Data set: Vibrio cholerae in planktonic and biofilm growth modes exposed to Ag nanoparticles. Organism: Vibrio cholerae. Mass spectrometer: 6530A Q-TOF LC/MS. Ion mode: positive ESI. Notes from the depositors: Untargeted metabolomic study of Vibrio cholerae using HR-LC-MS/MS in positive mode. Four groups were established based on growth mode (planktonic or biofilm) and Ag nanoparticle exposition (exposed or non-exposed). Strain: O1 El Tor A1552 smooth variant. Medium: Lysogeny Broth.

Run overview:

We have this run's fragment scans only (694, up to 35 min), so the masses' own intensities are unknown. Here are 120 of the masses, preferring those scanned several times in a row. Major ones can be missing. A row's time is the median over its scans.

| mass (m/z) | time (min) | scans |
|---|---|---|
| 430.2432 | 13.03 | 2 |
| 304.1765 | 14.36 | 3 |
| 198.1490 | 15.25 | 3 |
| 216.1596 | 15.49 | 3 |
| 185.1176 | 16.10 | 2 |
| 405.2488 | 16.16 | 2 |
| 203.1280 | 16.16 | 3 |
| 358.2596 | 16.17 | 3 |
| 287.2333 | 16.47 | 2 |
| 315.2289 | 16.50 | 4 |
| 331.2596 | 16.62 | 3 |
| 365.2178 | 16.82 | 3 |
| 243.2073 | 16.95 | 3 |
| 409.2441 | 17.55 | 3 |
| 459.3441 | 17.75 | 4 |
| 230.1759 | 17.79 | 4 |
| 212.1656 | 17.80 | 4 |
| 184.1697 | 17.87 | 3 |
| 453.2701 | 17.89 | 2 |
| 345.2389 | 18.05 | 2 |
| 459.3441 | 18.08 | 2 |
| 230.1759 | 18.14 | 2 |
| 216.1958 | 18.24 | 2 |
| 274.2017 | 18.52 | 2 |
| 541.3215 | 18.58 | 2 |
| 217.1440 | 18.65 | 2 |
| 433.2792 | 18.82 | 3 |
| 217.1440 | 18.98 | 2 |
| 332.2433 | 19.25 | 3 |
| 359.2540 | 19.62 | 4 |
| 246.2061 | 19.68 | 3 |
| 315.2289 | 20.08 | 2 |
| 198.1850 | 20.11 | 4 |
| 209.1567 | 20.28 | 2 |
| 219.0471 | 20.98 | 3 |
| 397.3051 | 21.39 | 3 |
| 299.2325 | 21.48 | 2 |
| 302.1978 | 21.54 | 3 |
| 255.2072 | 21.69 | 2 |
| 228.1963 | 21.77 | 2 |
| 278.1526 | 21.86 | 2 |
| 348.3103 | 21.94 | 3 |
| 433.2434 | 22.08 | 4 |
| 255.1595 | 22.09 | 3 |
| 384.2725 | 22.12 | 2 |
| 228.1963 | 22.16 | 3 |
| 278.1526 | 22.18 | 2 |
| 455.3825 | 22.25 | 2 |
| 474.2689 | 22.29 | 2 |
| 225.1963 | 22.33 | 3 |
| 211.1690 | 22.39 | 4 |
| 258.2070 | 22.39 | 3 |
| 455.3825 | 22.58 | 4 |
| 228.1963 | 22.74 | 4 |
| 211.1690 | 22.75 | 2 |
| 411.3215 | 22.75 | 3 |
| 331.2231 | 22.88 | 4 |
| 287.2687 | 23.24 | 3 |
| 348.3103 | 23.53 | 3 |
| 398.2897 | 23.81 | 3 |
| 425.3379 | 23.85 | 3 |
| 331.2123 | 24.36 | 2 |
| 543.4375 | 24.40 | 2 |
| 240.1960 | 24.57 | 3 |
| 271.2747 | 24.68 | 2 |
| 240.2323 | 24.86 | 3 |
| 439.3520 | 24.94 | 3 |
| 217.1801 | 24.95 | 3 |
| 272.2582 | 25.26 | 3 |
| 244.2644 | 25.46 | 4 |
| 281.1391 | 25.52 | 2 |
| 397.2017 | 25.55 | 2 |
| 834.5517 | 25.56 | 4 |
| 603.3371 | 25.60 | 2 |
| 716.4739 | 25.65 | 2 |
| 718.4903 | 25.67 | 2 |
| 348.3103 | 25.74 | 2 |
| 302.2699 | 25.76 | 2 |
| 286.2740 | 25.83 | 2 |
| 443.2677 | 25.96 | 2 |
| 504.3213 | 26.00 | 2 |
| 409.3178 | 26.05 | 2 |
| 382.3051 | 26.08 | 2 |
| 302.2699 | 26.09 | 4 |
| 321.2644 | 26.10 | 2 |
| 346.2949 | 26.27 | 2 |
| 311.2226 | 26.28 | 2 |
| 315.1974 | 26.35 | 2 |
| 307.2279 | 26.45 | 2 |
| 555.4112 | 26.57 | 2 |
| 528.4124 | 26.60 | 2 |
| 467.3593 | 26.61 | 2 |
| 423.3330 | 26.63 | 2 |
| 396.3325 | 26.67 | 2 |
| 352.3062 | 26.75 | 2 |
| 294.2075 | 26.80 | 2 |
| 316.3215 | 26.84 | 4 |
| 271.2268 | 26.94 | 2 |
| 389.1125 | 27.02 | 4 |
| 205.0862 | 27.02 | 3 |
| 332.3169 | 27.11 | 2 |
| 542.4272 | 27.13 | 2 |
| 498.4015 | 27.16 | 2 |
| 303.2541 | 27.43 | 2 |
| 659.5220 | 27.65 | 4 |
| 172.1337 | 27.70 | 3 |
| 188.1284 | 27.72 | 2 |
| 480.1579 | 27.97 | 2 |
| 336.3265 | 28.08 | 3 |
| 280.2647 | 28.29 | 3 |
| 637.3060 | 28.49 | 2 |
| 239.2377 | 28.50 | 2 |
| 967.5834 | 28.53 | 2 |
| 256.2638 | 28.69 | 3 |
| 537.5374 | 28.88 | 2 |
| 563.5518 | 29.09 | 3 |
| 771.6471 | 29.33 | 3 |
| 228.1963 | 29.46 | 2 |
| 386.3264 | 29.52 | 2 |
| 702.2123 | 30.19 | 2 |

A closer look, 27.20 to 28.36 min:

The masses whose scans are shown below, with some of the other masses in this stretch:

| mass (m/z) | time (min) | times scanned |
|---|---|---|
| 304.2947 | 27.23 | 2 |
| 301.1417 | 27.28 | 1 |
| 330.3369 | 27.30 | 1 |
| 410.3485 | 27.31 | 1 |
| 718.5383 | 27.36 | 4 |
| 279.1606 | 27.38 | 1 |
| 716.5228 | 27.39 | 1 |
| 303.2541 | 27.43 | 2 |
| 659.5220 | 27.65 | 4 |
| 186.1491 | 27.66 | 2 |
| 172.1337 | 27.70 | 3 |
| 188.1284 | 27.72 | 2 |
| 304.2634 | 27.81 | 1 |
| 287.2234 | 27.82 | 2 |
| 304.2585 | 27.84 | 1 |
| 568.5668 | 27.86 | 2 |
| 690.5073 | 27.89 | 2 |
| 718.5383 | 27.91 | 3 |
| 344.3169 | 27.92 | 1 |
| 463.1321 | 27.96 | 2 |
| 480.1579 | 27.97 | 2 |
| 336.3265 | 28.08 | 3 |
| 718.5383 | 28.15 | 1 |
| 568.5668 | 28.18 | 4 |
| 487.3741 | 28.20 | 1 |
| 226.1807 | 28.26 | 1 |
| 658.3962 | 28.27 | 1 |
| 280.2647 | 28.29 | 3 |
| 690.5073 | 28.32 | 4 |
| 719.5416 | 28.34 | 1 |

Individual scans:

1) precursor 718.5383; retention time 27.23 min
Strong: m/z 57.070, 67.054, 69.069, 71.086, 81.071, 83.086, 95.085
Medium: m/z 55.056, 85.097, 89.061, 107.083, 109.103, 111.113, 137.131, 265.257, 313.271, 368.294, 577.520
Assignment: Lipid PE 34:1 (C39H76NO8P, [M+H]+); chains and positions are not fixed.
Peaks: 57.070 = C4H9+; 67.054 = C5H7+; 69.069 = C5H9+; 71.086 = C5H11+; 81.071 = C6H9+; 83.086 = C6H11+; 95.085 = C7H11+; 137.131 = C10H17+; 313.271 = C19H37O3+; 577.520 = C37H69O4+

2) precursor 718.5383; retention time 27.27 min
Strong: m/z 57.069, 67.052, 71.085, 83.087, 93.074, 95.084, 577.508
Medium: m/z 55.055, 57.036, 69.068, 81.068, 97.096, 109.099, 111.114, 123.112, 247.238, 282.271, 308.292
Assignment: Lipid PE 34:1 (C39H76NO8P, [M+H]+); chains and positions are not fixed.
Peaks: 55.055 = C4H7+; 57.069 = C4H9+; 67.052 = C5H7+; 69.068 = C5H9+; 71.085 = C5H11+; 81.068 = C6H9+; 83.087 = C6H11+; 95.084 = C7H11+; 109.099 = C8H13+; 308.292 = C20H38NO+

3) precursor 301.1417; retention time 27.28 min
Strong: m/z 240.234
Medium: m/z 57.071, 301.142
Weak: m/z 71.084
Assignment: Ion formula probably C16H22NaO4+. Much of the strong signal is not assigned to this ion.

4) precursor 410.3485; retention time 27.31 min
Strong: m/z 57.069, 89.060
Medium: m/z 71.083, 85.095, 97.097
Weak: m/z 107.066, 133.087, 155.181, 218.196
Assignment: Fragments with one fitting formula: 89.060 C4H9O2+, 57.069 C4H9+.

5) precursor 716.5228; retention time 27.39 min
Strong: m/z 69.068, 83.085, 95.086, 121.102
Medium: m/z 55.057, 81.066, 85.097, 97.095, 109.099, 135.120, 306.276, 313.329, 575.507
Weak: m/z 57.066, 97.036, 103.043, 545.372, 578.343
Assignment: Likely the lipid PE 34:2 (C39H74NO8P, [M+H]+).
Peaks: 69.068 = C5H9+; 83.085 = C6H11+; 95.086 = C7H11+; 121.102 = C9H13+; 306.276 = C20H36NO+

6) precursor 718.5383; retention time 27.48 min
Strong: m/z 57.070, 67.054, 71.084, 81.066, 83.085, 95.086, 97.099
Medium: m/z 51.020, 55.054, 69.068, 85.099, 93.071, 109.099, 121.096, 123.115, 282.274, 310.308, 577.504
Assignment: Ion formula C39H77NO8P+; adduct and structure open. Likely class: Glycerophospholipids.
Peaks: 55.054 = C4H7+; 57.070 = C4H9+; 67.054 = C5H7+; 71.084 = C5H11+; 83.085 = C6H11+; 93.071 = C7H9+; 95.086 = C7H11+; 97.099 = C7H13+; 109.099 = C8H13+; 123.115 = C9H15+; 310.308 = C20H40NO+

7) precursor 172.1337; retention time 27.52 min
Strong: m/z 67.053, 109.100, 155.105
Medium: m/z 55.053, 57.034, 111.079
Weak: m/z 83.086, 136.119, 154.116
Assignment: Ion formula C9H18NO2+; adduct and structure open.
Peaks: 55.053 = C4H7+; 57.034 = C3H5O+; 67.053 = C5H7+; 83.086 = C6H11+ (C3H7NO2 lost); 109.100 = C8H13+ (CH5NO2 lost); 111.079 = C7H11O+ (C2H7NO lost); 155.105 = C9H15O2+ (NH3 lost)

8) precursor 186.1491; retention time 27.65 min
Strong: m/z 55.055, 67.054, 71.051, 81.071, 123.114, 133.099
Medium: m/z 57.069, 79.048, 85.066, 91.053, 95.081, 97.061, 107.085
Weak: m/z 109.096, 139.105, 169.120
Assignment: Ion formula C10H20NO2+; adduct and structure open.
Peaks: 55.055 = C4H7+; 57.069 = C4H9+; 67.054 = C5H7+; 81.071 = C6H9+; 91.053 = C7H7+; 107.085 = C8H11+; 169.120 = C10H17O2+ (NH3 lost)

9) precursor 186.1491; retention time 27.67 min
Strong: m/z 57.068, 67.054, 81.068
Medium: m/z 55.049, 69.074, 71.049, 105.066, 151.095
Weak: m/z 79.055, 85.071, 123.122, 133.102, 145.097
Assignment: Ion formula C10H20NO2+; adduct and structure open.
Peaks: 67.054 = C5H7+; 71.049 = C4H7O+; 79.055 = C6H7+; 81.068 = C6H9+; 133.102 = C10H13+ (2 H2O + NH3 lost)

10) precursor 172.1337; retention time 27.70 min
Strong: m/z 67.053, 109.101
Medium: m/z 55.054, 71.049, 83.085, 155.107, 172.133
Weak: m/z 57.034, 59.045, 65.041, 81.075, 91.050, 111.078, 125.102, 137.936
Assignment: Ion formula C9H18NO2+; adduct and structure open.
Peaks: 55.054 = C4H7+; 57.034 = C3H5O+; 67.053 = C5H7+; 71.049 = C4H7O+; 83.085 = C6H11+ (C3H7NO2 lost); 109.101 = C8H13+ (CH5NO2 lost); 155.107 = C9H15O2+ (NH3 lost); 172.133 = C9H18NO2+ (precursor)

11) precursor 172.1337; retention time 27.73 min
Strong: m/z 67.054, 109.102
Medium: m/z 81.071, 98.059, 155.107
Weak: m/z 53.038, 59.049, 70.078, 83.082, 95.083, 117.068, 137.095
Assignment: Ion formula C9H18NO2+; adduct and structure open.
Peaks: 53.038 = C4H5+; 59.049 = C3H7O+; 67.054 = C5H7+; 81.071 = C6H9+ (C3H9NO2 lost); 109.102 = C8H13+ (CH5NO2 lost); 137.095 = C9H13O+ (H2O + NH3 lost); 155.107 = C9H15O2+ (NH3 lost)

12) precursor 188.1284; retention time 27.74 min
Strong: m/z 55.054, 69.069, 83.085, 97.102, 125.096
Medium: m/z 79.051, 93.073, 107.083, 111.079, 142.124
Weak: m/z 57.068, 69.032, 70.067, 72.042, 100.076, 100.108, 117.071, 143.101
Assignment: Ion formula C9H18NO3+; adduct and structure open.
Peaks: 55.054 = C4H7+; 69.032 = C4H5O+; 69.069 = C5H9+; 72.042 = C3H6NO+; 83.085 = C6H11+; 97.102 = C7H13+ (C2H5NO3 lost); 100.076 = C5H10NO+ (C4H8O2 lost); 111.079 = C7H11O+ (C2H7NO2 lost); 125.096 = C8H13O+ (CH5NO2 lost)

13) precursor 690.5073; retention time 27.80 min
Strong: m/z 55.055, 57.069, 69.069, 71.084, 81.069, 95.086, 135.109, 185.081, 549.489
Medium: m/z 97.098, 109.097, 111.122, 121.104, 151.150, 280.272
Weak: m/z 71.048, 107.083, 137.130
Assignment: PE 32:1, C37H72NO8P, [M+H]+; phosphatidylethanolamine by its class-specific fragments.
Peaks: 55.055 = C4H7+; 57.069 = C4H9+; 69.069 = C5H9+; 71.048 = C4H7O+; 71.084 = C5H11+; 81.069 = C6H9+; 95.086 = C7H11+; 137.130 = C10H17+; 185.081 = C9H13O4+; 549.489 = C35H65O4+

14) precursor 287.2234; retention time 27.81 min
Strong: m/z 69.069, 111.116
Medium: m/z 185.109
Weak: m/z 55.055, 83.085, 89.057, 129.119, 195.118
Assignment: [M+H]+ of C16H30O4, probably 2,2,4-Trimethyl-1,3-pentadienol diisobutyrate, CC(C)C(=O)OCC(C)(C)C(OC(=O)C(C)C)C(C)C. Likely class: Carboxylic acids and derivatives.
Peaks: 55.055 = C4H7+; 69.069 = C5H9+; 83.085 = C6H11+; 111.116 = C8H15+
Possible structures for C16H30O4 [M+H]+ (probability): 2,2,4-Trimethyl-1,3-pentadienol diisobutyrate, CC(C)C(=O)OCC(C)(C)C(OC(=O)C(C)C)C(C)C: 0.83; something else: 0.17

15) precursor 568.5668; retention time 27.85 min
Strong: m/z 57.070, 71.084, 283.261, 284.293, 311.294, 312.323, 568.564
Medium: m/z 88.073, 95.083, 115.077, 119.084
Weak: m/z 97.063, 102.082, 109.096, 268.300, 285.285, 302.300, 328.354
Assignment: Ion formula C36H74NO3+; adduct and structure open.
Peaks: 57.070 = C4H9+; 71.084 = C5H11+; 97.063 = C6H9O+; 119.084 = C9H11+; 268.300 = C18H38N+; 283.261 = C18H35O2+; 284.293 = C18H38NO+; 311.294 = C20H39O2+; 312.323 = C20H42NO+; 328.354 = C21H46NO+; 568.564 = C36H74NO3+ (precursor)

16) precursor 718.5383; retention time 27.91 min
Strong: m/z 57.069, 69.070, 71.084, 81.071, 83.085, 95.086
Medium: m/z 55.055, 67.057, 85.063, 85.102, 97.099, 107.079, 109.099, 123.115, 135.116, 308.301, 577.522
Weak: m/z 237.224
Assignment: Ion formula C39H77NO8P+; adduct and structure open.
Peaks: 55.055 = C4H7+; 57.069 = C4H9+; 69.070 = C5H9+; 71.084 = C5H11+; 81.071 = C6H9+; 83.085 = C6H11+; 85.063 = C5H9O+; 85.102 = C6H13+; 95.086 = C7H11+; 97.099 = C7H13+; 123.115 = C9H15+; 135.116 = C10H15+; 577.522 = C37H69O4+

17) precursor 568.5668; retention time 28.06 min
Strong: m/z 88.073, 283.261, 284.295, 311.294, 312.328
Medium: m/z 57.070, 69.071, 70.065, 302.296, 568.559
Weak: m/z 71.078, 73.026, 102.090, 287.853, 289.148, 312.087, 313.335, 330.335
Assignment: Ion formula C36H74NO3+; adduct and structure open. Likely class: Fatty Acyls.
Peaks: 57.070 = C4H9+; 283.261 = C18H35O2+; 284.295 = C18H38NO+; 311.294 = C20H39O2+; 312.328 = C20H42NO+; 330.335 = C20H44NO2+; 568.559 = C36H74NO3+ (precursor)

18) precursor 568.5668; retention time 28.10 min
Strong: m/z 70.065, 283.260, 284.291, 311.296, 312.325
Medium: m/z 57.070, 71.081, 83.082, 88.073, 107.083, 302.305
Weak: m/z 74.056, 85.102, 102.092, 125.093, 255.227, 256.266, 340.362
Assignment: Ion formula C36H74NO3+; adduct and structure open. Likely class: Fatty Acyls.
Peaks: 57.070 = C4H9+; 85.102 = C6H13+; 283.260 = C18H35O2+; 284.291 = C18H38NO+; 302.305 = C18H40NO2+; 311.296 = C20H39O2+; 312.325 = C20H42NO+

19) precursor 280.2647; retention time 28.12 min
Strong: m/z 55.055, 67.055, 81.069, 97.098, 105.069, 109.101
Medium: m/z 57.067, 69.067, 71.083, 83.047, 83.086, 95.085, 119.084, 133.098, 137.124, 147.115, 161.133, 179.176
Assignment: Ion formula C18H34NO+; adduct and structure open.
Peaks: 55.055 = C4H7+; 67.055 = C5H7+; 81.069 = C6H9+; 83.086 = C6H11+; 95.085 = C7H11+; 105.069 = C8H9+; 109.101 = C8H13+; 119.084 = C9H11+; 147.115 = C11H15+

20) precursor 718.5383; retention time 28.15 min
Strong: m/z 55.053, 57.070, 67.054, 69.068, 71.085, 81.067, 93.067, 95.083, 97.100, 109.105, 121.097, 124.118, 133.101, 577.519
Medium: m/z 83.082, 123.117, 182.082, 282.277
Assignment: Fragments are those of a phosphatidylethanolamine. Mass fits PE 34:1, C39H76NO8P, as [M+H]+.
Peaks: 55.053 = C4H7+; 57.070 = C4H9+; 67.054 = C5H7+; 69.068 = C5H9+; 71.085 = C5H11+; 95.083 = C7H11+; 97.100 = C7H13+; 123.117 = C9H15+; 133.101 = C10H13+; 182.082 = C9H12NO3+; 282.277 = C18H36NO+; 577.519 = C37H69O4+

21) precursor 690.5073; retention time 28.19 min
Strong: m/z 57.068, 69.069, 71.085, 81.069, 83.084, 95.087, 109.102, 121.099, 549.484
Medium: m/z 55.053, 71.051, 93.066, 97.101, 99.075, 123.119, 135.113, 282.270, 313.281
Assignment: Level 3: PE 32:1 | C37H72NO8P | [M+H]+.
Peaks: 55.053 = C4H7+; 57.068 = C4H9+; 69.069 = C5H9+; 71.085 = C5H11+; 81.069 = C6H9+; 83.084 = C6H11+; 97.101 = C7H13+; 109.102 = C8H13+; 549.484 = C35H65O4+

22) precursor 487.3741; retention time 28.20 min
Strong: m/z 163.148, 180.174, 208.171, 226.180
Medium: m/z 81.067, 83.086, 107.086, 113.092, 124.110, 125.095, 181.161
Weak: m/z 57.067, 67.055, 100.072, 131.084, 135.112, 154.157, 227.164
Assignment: Ion formula probably C26H51N2O6+.
Peaks: 67.055 = C5H7+; 83.086 = C6H11+; 107.086 = C8H11+; 124.110 = C8H14N+; 125.095 = C8H13O+; 131.084 = C10H11+; 135.112 = C5H15N2O2+; 154.157 = C10H20N+; 163.148 = C12H19+; 180.174 = C12H22N+; 226.180 = C13H24NO2+; 227.164 = C13H23O3+

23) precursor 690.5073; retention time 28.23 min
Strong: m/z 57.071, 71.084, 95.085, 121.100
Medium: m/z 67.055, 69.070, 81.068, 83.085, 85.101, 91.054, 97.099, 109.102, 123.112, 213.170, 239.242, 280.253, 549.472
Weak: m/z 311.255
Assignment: Lipid PE 32:1 (C37H72NO8P, [M+H]+); chains and positions are not fixed.
Peaks: 57.071 = C4H9+; 67.055 = C5H7+; 69.070 = C5H9+; 71.084 = C5H11+; 83.085 = C6H11+; 85.101 = C6H13+; 91.054 = C7H7+; 95.085 = C7H11+; 109.102 = C8H13+; 121.100 = C9H13+; 311.255 = C19H35O3+

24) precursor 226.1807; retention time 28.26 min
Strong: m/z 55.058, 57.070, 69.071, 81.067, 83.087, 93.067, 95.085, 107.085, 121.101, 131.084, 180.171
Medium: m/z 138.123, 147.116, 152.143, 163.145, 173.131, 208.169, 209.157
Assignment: Ion formula C13H24NO2+; adduct and structure open.
Peaks: 57.070 = C4H9+; 69.071 = C5H9+; 83.087 = C6H11+; 95.085 = C7H11+; 107.085 = C8H11+; 121.101 = C9H13+; 131.084 = C10H11+; 147.116 = C11H15+; 152.143 = C10H18N+ (C3H6O2 lost); 173.131 = C13H17+ (2 H2O + NH3 lost); 208.169 = C13H22NO+ (H2O lost)

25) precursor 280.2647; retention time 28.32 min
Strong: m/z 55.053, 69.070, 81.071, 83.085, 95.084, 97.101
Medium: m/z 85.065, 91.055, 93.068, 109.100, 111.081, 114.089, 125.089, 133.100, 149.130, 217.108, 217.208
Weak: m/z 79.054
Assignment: Ion formula C18H34NO+; adduct and structure open.
Peaks: 55.053 = C4H7+; 69.070 = C5H9+; 79.054 = C6H7+; 81.071 = C6H9+; 83.085 = C6H11+; 85.065 = C5H9O+; 91.055 = C7H7+; 95.084 = C7H11+; 97.101 = C7H13+; 109.100 = C8H13+; 111.081 = C7H11O+; 133.100 = C10H13+; 149.130 = C11H17+

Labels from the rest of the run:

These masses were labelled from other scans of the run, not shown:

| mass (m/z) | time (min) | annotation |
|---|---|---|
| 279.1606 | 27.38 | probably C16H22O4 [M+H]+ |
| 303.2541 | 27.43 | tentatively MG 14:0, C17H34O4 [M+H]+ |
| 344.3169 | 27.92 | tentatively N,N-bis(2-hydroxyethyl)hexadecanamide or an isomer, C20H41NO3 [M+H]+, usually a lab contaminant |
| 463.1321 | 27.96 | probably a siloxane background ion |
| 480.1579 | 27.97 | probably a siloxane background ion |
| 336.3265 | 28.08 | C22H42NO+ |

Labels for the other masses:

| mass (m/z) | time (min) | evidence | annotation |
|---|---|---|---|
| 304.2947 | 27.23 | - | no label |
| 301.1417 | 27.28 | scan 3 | tentatively C16H22NaO4+ (the spectrum may be mixed) |
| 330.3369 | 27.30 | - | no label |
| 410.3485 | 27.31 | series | likely an ethoxylated polymer, in a series with steps of C2H4O |
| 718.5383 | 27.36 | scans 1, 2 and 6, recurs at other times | PE 34:1, C39H76NO8P [M+H]+ (perhaps background, or a peak's tail) |
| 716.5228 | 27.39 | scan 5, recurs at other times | likely PE 34:2, C39H74NO8P [M+H]+ (perhaps background, or a peak's tail) |
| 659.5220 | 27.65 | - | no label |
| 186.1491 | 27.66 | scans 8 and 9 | C10H20NO2+ |
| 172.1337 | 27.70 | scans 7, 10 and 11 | C9H18NO2+ |
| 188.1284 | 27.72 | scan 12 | C9H18NO3+ |
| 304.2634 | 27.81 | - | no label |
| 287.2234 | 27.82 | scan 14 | likely 2,2,4-Trimethyl-1,3-pentadienol diisobutyrate, C16H30O4 [M+H]+, usually a lab contaminant |
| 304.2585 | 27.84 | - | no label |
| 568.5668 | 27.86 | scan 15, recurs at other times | C36H74NO3+ (perhaps background, or a peak's tail) |
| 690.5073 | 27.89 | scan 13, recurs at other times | PE 32:1, C37H72NO8P [M+H]+ (perhaps background, or a peak's tail) |
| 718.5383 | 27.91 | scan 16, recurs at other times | C39H77NO8P+ (perhaps background, or a peak's tail) |
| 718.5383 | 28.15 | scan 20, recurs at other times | PE 34:1, C39H76NO8P [M+H]+ (perhaps background, or a peak's tail) |
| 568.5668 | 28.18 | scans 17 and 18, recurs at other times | C36H74NO3+ (perhaps background, or a peak's tail) |
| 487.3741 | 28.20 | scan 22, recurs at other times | tentatively C26H51N2O6+ (perhaps background, or a peak's tail) |
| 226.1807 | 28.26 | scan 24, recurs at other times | C13H24NO2+ (perhaps background, or a peak's tail) |
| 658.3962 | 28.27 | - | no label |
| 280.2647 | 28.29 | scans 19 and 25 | C18H34NO+ |
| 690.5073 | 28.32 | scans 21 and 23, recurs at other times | PE 32:1, C37H72NO8P [M+H]+ (perhaps background, or a peak's tail) |
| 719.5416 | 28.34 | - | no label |